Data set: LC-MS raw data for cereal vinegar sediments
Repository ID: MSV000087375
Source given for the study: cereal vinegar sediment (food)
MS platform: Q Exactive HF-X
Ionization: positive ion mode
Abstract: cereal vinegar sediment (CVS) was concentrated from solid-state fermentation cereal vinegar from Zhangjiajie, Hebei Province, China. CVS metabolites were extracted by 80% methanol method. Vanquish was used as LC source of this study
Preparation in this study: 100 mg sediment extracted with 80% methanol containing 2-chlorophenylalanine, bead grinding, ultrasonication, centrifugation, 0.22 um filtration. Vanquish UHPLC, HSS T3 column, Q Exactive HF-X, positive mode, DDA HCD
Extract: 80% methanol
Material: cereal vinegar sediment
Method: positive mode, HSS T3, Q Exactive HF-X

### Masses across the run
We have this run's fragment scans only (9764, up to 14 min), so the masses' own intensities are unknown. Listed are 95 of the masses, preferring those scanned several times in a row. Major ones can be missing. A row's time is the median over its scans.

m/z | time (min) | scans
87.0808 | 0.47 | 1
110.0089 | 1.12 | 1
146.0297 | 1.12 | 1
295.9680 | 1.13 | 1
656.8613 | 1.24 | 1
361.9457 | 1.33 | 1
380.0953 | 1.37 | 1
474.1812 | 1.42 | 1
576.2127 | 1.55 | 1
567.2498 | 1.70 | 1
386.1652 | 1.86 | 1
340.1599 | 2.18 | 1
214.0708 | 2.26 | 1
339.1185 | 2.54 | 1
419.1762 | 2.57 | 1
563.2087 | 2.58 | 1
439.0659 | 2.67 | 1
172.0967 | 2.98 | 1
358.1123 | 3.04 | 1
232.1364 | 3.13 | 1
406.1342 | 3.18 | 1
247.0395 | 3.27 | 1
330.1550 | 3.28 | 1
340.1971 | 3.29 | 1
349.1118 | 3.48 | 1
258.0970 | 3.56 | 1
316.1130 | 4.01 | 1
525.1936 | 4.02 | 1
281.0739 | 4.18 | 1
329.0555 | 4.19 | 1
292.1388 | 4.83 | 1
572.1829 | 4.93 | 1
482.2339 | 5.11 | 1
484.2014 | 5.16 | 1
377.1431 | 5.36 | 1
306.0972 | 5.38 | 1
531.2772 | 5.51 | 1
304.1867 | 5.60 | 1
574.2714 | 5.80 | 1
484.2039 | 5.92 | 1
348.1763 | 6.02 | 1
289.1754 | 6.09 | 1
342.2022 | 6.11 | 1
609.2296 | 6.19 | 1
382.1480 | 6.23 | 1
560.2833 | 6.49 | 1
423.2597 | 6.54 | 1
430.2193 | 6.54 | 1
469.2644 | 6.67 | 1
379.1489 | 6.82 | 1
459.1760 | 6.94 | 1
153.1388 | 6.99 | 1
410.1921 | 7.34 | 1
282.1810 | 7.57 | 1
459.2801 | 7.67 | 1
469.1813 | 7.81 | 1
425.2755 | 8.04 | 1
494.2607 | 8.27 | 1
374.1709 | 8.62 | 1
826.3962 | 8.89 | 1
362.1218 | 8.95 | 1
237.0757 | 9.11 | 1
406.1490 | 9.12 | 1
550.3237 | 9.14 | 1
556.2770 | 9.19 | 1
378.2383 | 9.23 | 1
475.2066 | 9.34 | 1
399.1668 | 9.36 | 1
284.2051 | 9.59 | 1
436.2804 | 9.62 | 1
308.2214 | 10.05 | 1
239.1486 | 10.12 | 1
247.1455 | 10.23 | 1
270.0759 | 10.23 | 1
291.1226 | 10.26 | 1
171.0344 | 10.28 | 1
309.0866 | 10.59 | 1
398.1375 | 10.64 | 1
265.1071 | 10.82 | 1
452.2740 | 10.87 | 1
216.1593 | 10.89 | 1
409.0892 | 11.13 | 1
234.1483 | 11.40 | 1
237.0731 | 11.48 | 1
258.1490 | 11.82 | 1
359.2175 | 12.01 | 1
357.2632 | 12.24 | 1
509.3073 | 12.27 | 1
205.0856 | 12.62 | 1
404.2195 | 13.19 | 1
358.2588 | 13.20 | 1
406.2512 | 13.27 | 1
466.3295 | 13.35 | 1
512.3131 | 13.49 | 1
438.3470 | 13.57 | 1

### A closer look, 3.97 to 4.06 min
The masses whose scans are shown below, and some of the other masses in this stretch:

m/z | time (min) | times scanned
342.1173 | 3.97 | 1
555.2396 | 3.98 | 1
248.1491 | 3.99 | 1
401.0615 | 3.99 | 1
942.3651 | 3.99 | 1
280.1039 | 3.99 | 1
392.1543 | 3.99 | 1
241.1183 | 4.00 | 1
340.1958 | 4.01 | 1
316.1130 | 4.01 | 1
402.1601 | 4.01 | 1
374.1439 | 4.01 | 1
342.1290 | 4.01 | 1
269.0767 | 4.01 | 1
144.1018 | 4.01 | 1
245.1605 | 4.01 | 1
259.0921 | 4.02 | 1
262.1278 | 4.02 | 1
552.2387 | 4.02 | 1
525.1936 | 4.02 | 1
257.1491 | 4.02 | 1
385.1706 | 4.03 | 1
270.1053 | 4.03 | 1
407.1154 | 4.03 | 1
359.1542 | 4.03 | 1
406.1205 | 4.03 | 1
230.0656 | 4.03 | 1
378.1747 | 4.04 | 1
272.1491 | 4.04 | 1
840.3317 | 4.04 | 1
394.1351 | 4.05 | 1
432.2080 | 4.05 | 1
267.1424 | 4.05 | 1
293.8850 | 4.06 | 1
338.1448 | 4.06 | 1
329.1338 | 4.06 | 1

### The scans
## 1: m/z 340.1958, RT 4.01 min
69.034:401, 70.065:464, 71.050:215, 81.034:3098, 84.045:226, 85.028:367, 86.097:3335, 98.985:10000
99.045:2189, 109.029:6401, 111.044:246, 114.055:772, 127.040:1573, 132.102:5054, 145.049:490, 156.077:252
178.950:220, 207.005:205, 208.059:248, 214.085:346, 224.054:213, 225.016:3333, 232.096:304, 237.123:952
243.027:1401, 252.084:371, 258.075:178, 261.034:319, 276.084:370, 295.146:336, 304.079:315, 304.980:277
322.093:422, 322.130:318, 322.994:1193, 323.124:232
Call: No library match. No formula scored well. Small ions: 132.102 C6H14NO2+, 127.040 C6H7O3+, 114.055 C5H8NO2+, 109.029 C6H5O2+, 99.045 C5H7O2+, 86.097 C5H12N+, 81.034 C5H5O+.

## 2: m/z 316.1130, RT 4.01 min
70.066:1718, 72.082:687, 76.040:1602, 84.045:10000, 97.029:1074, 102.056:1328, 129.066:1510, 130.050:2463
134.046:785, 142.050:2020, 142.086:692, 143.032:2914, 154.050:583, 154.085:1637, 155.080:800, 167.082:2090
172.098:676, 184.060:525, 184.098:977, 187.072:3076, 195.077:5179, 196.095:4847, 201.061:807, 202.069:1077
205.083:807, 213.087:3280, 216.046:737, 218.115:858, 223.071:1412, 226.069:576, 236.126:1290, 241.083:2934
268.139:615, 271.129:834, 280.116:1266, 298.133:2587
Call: Ion C12H18N3O7+, likely [M+H]+ of C12H17N3O7; structure open. Confidence 0.76.
Fragment ions:
- 241.083 = C10H13N2O5+ (C2H5NO2 lost)
- 226.069 = C5H12N3O7+ (C7H6 lost)
- 223.071 = C10H11N2O4+ (C2H7NO3 lost)
- 218.115 = C8H16N3O4+ (C4H2O3 lost)
- 213.087 = C9H13N2O4+
- 205.083 = C7H13N2O5+
- 195.077 = C9H11N2O3+
- 187.072 = C7H11N2O4+
- 184.098 = C9H14NO3+
- 172.098 = C8H14NO3+
- 167.082 = C8H11N2O2+
- 154.050 = C7H8NO3+
- 142.086 = C7H12NO2+
- 142.050 = C6H8NO3+
- 134.046 = C4H8NO4+
- 130.050 = C5H8NO3+
- 129.066 = C5H9N2O2+
- 102.056 = C4H8NO2+
- 97.029 = C5H5O2+
- 84.045 = C4H6NO+
- 76.040 = C2H6NO2+
- 72.082 = C4H10N+
- 70.066 = C4H8N+

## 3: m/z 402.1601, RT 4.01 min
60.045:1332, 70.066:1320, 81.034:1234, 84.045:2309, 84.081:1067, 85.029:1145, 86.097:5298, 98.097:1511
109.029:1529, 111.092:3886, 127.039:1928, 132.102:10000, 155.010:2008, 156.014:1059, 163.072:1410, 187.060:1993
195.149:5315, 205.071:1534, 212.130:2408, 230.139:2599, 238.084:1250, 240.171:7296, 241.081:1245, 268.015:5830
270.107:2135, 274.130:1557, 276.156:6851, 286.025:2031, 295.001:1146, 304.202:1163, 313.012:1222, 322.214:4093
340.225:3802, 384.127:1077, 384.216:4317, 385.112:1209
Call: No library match. No formula scored well. Small ions: 132.102 C6H14NO2+, 127.039 C6H7O3+, 111.092 C6H11N2+, 109.029 C6H5O2+, 98.097 C6H12N+, 86.097 C5H12N+, 85.029 C4H5O2+, 84.081 C5H10N+, 84.045 C4H6NO+, 81.034 C5H5O+, 70.066 C4H8N+.

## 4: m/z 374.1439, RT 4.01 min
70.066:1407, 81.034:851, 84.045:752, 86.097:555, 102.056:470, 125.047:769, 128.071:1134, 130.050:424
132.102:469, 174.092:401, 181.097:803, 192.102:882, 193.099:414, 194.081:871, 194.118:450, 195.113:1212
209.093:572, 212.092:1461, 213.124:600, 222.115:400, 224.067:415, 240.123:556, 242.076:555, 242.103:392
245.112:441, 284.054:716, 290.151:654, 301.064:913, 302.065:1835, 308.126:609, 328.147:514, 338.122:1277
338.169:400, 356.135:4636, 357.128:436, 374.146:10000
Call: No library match. No formula scored well. Mass differences fit H2O to 356.135, C6H10O5 to 212.092, C6H12O6 to 194.081. Small ions: 128.071 C6H10NO2+, 102.056 C4H8NO2+, 86.097 C5H12N+, 84.045 C4H6NO+, 81.034 C5H5O+, 70.066 C4H8N+.

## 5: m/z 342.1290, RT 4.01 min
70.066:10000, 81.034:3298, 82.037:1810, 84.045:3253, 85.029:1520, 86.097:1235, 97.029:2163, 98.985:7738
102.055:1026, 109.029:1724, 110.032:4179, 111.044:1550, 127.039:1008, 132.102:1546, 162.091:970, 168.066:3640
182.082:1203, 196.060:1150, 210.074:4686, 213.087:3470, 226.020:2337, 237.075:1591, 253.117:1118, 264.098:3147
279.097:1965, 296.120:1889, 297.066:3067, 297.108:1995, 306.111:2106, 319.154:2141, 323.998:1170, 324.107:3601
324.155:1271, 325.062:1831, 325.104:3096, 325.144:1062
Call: Ion C14H20N3O7+, likely [M+H]+ of C14H19N3O7; structure open. Confidence 0.73.
Fragment ions:
- 325.104 = C14H17N2O7+ (NH3 lost)
- 306.111 = C14H16N3O5+ (2 H2O lost)
- 264.098 = C12H14N3O4+ (C2H6O3 lost)
- 237.075 = C10H11N3O4+•
- 213.087 = C9H13N2O4+
- 210.074 = C5H12N3O6+
- 182.082 = C9H12NO3+
- 168.066 = C8H10NO3+
- 162.091 = C10H12NO+
- 132.102 = C6H14NO2+
- 127.039 = C6H7O3+
- 111.044 = C6H7O2+
- 109.029 = C6H5O2+
- 102.055 = C4H8NO2+
- 97.029 = C5H5O2+
- 86.097 = C5H12N+
- 85.029 = C4H5O2+
- 84.045 = C4H6NO+
- 81.034 = C5H5O+
- 70.066 = C4H8N+

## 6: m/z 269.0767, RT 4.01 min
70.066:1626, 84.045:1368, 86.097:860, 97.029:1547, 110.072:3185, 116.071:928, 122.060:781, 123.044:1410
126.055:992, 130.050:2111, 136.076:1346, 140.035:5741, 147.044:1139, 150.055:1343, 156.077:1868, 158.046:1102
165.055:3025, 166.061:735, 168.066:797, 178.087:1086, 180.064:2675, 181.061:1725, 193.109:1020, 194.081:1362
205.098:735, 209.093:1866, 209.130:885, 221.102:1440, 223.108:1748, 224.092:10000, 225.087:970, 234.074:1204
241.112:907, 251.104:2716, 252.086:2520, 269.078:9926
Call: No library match. No formula scored well. Mass differences fit C5H7NO3 to 140.035. Small ions: 168.066 C8H10NO3+, 158.046 C6H8NO4+, 140.035 C6H6NO3+, 130.050 C5H8NO3+, 126.055 C6H8NO2+, 123.044 C7H7O2+, 122.060 C7H8NO+, 116.071 C5H10NO2+, 110.072 C5H8N3+, 97.029 C5H5O2+, 86.097 C5H12N+, 84.045 C4H6NO+, 70.066 C4H8N+.

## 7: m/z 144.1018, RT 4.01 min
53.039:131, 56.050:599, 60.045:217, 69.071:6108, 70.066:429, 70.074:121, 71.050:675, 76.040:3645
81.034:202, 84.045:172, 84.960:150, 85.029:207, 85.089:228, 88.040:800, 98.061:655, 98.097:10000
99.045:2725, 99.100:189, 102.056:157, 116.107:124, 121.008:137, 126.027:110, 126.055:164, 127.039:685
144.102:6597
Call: Ion formula C7H14NO2+; adduct and structure open. Confidence 1.00.
Fragment ions:
- 144.102 = C7H14NO2+ (precursor)
- 99.045 = C5H7O2+ (C2H7N lost)
- 98.097 = C6H12N+ (CH2O2 lost)
- 98.061 = C5H8NO+ (C2H6O lost)
- 88.040 = C3H6NO2+ (C4H8 lost)
- 76.040 = C2H6NO2+ (C5H8 lost)
- 71.050 = C4H7O+ (C3H7NO lost)
- 70.066 = C4H8N+ (C3H6O2 lost)
- 69.071 = C5H9+ (C2H5NO2 lost)
- 56.050 = C3H6N+ (C4H8O2 lost)

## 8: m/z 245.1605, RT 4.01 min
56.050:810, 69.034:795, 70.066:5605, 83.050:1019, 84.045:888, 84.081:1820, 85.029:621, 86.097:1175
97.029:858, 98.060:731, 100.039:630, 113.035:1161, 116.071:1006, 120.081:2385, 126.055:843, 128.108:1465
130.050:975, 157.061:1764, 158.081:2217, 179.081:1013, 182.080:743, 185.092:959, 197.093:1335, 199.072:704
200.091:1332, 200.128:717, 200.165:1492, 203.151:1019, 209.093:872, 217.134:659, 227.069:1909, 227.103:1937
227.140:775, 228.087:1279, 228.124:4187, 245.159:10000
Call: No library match. Tentative formulas, best first: C10H21N4O3+, score 0.32. Mass differences fit C2H2O to 203.151. Small ions: 157.061 C6H9N2O3+, 130.050 C5H8NO3+, 128.108 C7H14NO+, 126.055 C6H8NO2+, 116.071 C5H10NO2+, 113.035 C4H5N2O2+, 100.039 C4H6NO2+, 98.060 C5H8NO+, 86.097 C5H12N+, 84.081 C5H10N+, 84.045 C4H6NO+, 70.066 C4H8N+, 56.050 C3H6N+.

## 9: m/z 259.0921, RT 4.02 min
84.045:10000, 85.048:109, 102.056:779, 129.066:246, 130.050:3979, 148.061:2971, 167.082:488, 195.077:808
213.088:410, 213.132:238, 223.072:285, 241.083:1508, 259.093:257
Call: Tentatively Glu-glu, NC(CCC(=O)O)C(=O)NC(CCC(=O)O)C(=O)O or a related isomer (C10H16N2O7, [M+H-H2O]+). Confidence 0.54.
Fragment ions:
- 259.093 = C10H15N2O6+ (precursor)
- 241.083 = C10H13N2O5+ (H2O lost)
- 213.088 = C9H13N2O4+ (CH2O2 lost)
- 195.077 = C9H11N2O3+ (CH2O2 + H2O lost)
- 167.082 = C8H11N2O2+ (C2H4O4 lost)
- 148.061 = C5H10NO4+
- 130.050 = C5H8NO3+
- 102.056 = C4H8NO2+
- 84.045 = C4H6NO+

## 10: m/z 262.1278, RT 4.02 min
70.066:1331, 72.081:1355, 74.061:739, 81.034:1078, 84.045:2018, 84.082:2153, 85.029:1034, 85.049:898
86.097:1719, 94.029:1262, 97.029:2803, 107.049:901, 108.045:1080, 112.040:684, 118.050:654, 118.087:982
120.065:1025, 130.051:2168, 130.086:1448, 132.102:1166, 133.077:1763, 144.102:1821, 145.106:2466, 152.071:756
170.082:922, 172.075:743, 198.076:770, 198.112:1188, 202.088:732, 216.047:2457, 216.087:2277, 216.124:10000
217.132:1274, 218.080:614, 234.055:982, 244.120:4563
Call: Ion formula C11H20NO6+; adduct and structure open. Confidence 1.00.
Fragment ions:
- 244.120 = C11H18NO5+ (H2O lost)
- 216.124 = C10H18NO4+ (CH2O2 lost)
- 216.087 = C9H14NO5+ (C2H6O lost)
- 172.075 = C11H10NO+
- 170.082 = C8H12NO3+ (C3H8O3 lost)
- 152.071 = C8H10NO2+
- 144.102 = C7H14NO2+
- 132.102 = C6H14NO2+
- 130.086 = C6H12NO2+
- 130.051 = C5H8NO3+
- 120.065 = C4H10NO3+
- 118.087 = C5H12NO2+
- 118.050 = C4H8NO3+
- 112.040 = C5H6NO2+
- 108.045 = C6H6NO+
- 107.049 = C7H7O+
- 97.029 = C5H5O2+
- 94.029 = C5H4NO+
- 86.097 = C5H12N+
- 85.029 = C4H5O2+
- 84.082 = C5H10N+
- 84.045 = C4H6NO+
- 81.034 = C5H5O+
- 74.061 = C3H8NO+
- 72.081 = C4H10N+
- 70.066 = C4H8N+

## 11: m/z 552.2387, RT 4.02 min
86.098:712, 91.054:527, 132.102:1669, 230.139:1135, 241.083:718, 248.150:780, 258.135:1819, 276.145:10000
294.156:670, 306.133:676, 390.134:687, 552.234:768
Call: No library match. Tentative formulas, best first: C22H38N3O13+, score 0.15. Small ions: 132.102 C6H14NO2+.

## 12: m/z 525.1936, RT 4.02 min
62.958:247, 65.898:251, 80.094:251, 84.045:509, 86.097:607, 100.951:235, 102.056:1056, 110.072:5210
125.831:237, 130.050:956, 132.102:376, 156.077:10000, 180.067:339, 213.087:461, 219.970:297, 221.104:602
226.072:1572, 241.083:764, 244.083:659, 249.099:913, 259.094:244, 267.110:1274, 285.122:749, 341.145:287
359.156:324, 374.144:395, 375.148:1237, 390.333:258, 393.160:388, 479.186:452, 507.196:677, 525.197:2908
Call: Ion formula C21H29N6O10+; adduct and structure open. Confidence 0.98.
Fragment ions:
- 525.197 = C21H29N6O10+ (precursor)
- 375.148 = C9H23N6O10+
- 267.110 = C11H15N4O4+
- 249.099 = C11H13N4O3+
- 241.083 = C10H13N2O5+
- 226.072 = C10H12NO5+
- 221.104 = C10H13N4O2+
- 213.087 = C9H13N2O4+
- 156.077 = C6H10N3O2+
- 130.050 = C5H8NO3+
- 110.072 = C5H8N3+
- 102.056 = C4H8NO2+
- 86.097 = C5H12N+
- 84.045 = C4H6NO+

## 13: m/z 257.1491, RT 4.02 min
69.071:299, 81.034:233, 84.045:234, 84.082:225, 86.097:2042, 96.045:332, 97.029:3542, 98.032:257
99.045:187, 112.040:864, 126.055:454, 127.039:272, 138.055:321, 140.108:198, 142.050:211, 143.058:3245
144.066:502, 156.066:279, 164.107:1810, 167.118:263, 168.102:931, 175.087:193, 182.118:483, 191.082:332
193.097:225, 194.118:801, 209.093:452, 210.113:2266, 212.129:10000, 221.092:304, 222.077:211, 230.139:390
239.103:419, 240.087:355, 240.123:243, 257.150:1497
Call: Tentative composition C12H21N2O4+. Another ion of the same compound would help confirm this. Confidence 0.76.
Fragment ions:
- 257.150 = C12H21N2O4+ (precursor)
- 212.129 = C11H18NO3+ (CH3NO lost)
- 210.113 = C11H16NO3+ (CH5NO lost)
- 209.093 = C10H13N2O3+
- 194.118 = C11H16NO2+ (CH5NO2 lost)
- 182.118 = C10H16NO2+ (C2H5NO2 lost)
- 168.102 = C9H14NO2+ (C3H7NO2 lost)
- 164.107 = C10H14NO+ (C2H7NO3 lost)
- 144.066 = C6H10NO3+
- 126.055 = C6H8NO2+
- 112.040 = C5H6NO2+
- 97.029 = C5H5O2+
- 86.097 = C5H12N+

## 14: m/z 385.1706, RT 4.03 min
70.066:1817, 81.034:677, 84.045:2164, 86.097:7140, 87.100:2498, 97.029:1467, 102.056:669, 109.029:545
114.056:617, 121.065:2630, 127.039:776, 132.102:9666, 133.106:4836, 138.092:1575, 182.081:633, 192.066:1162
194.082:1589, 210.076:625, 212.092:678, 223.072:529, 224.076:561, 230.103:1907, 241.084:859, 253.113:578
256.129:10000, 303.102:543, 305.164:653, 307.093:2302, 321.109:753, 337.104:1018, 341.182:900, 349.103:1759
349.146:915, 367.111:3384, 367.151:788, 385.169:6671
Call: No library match. No formula scored well. Mass differences fit C5H7NO3 to 256.129. Small ions: 138.092 C8H12NO+, 132.102 C6H14NO2+, 127.039 C6H7O3+, 121.065 C8H9O+, 114.056 C5H8NO2+, 109.029 C6H5O2+, 102.056 C4H8NO2+, 97.029 C5H5O2+, 86.097 C5H12N+, 84.045 C4H6NO+, 81.034 C5H5O+, 70.066 C4H8N+.

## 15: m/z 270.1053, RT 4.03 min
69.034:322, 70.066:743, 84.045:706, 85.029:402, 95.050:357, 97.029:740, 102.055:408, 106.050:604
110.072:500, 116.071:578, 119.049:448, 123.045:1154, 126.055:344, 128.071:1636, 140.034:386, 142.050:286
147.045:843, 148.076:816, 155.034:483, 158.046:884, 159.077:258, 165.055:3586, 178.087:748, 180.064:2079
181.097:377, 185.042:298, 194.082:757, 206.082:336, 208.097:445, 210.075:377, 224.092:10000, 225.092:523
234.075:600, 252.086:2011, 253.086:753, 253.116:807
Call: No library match. No formula scored well. Small ions: 158.046 C6H8NO4+, 128.071 C6H10NO2+, 116.071 C5H10NO2+, 110.072 C5H8N3+, 106.050 C3H8NO3+, 97.029 C5H5O2+, 84.045 C4H6NO+, 70.066 C4H8N+.

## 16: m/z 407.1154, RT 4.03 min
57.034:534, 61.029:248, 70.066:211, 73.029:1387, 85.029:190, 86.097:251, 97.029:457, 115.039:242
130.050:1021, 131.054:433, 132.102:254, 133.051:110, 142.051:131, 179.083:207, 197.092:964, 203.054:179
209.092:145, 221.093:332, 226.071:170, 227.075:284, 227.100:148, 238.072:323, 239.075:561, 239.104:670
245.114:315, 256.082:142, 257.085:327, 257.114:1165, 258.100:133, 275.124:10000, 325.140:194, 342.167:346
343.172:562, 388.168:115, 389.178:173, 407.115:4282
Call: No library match. No formula scored well. Small ions: 130.050 C5H8NO3+, 73.029 C3H5O2+.

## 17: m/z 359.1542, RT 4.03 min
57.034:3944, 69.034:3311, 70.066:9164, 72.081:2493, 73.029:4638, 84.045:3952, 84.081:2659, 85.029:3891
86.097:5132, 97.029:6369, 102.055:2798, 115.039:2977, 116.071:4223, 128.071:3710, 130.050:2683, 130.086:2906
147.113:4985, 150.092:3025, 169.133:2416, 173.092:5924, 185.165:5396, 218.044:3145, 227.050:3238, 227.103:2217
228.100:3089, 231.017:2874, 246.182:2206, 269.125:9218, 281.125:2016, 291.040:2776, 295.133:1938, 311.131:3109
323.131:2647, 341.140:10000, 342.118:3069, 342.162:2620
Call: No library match. No formula scored well. Small ions: 147.113 C6H15N2O2+, 130.050 C5H8NO3+, 128.071 C6H10NO2+, 116.071 C5H10NO2+, 115.039 C5H7O3+, 102.055 C4H8NO2+, 97.029 C5H5O2+, 86.097 C5H12N+, 85.029 C4H5O2+, 84.081 C5H10N+, 84.045 C4H6NO+, 73.029 C3H5O2+, 72.081 C4H10N+, 70.066 C4H8N+, 69.034 C4H5O+, 57.034 C3H5O+.

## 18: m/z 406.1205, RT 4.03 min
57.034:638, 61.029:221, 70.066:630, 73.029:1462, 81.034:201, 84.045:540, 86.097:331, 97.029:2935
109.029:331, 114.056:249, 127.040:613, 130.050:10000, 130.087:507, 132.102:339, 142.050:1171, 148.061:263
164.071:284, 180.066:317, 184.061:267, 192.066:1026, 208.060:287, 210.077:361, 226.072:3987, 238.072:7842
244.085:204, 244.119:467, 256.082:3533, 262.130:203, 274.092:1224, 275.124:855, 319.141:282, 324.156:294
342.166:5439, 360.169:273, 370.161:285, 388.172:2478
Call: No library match. No formula scored well. Small ions: 142.050 C6H8NO3+, 130.087 C6H12NO2+, 130.050 C5H8NO3+, 127.040 C6H7O3+, 97.029 C5H5O2+, 84.045 C4H6NO+, 73.029 C3H5O2+, 70.066 C4H8N+, 57.034 C3H5O+.

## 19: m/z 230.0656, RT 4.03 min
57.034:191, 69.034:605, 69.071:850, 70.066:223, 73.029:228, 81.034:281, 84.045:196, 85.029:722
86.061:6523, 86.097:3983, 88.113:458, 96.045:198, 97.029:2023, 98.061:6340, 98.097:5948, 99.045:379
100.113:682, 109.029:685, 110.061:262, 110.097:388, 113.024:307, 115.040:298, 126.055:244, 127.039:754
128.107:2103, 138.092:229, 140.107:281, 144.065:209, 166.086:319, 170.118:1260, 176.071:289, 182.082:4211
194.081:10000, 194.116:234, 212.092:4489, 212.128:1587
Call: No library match. No formula scored well. Small ions: 127.039 C6H7O3+, 109.029 C6H5O2+, 98.061 C5H8NO+, 97.029 C5H5O2+, 86.061 C4H8NO+, 85.029 C4H5O2+, 69.071 C5H9+, 69.034 C4H5O+.

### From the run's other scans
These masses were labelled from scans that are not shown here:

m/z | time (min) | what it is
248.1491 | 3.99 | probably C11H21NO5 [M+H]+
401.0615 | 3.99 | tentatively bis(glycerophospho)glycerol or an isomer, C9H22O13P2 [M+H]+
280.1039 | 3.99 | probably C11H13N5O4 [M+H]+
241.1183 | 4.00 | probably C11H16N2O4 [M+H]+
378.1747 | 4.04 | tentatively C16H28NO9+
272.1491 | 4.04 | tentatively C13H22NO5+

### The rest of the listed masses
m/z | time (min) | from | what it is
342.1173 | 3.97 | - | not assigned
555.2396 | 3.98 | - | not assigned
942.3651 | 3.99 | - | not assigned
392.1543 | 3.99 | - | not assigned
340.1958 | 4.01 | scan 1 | not assigned
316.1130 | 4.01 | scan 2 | probably C12H17N3O7 [M+H]+
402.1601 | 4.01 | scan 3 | not assigned
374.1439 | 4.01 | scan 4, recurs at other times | not assigned (perhaps background, or a peak's tail)
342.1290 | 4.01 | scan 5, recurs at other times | probably C14H19N3O7 [M+H]+ (perhaps background, or a peak's tail)
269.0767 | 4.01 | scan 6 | not assigned
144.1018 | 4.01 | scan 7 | C7H14NO2+
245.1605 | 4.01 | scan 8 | not assigned
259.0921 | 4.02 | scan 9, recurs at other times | tentatively Glu-glu or an isomer, C10H16N2O7 [M+H-H2O]+ (perhaps background, or a peak's tail)
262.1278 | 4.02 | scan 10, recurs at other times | C11H20NO6+ (perhaps background, or a peak's tail)
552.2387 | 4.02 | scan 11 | not assigned
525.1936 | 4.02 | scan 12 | C21H29N6O10+
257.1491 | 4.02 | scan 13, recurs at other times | tentatively C12H21N2O4+ (perhaps background, or a peak's tail)
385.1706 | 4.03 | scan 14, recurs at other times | not assigned (perhaps background, or a peak's tail)
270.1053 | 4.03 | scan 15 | not assigned
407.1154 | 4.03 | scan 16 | not assigned
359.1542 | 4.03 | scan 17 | not assigned
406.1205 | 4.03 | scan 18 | not assigned
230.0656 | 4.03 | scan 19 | not assigned
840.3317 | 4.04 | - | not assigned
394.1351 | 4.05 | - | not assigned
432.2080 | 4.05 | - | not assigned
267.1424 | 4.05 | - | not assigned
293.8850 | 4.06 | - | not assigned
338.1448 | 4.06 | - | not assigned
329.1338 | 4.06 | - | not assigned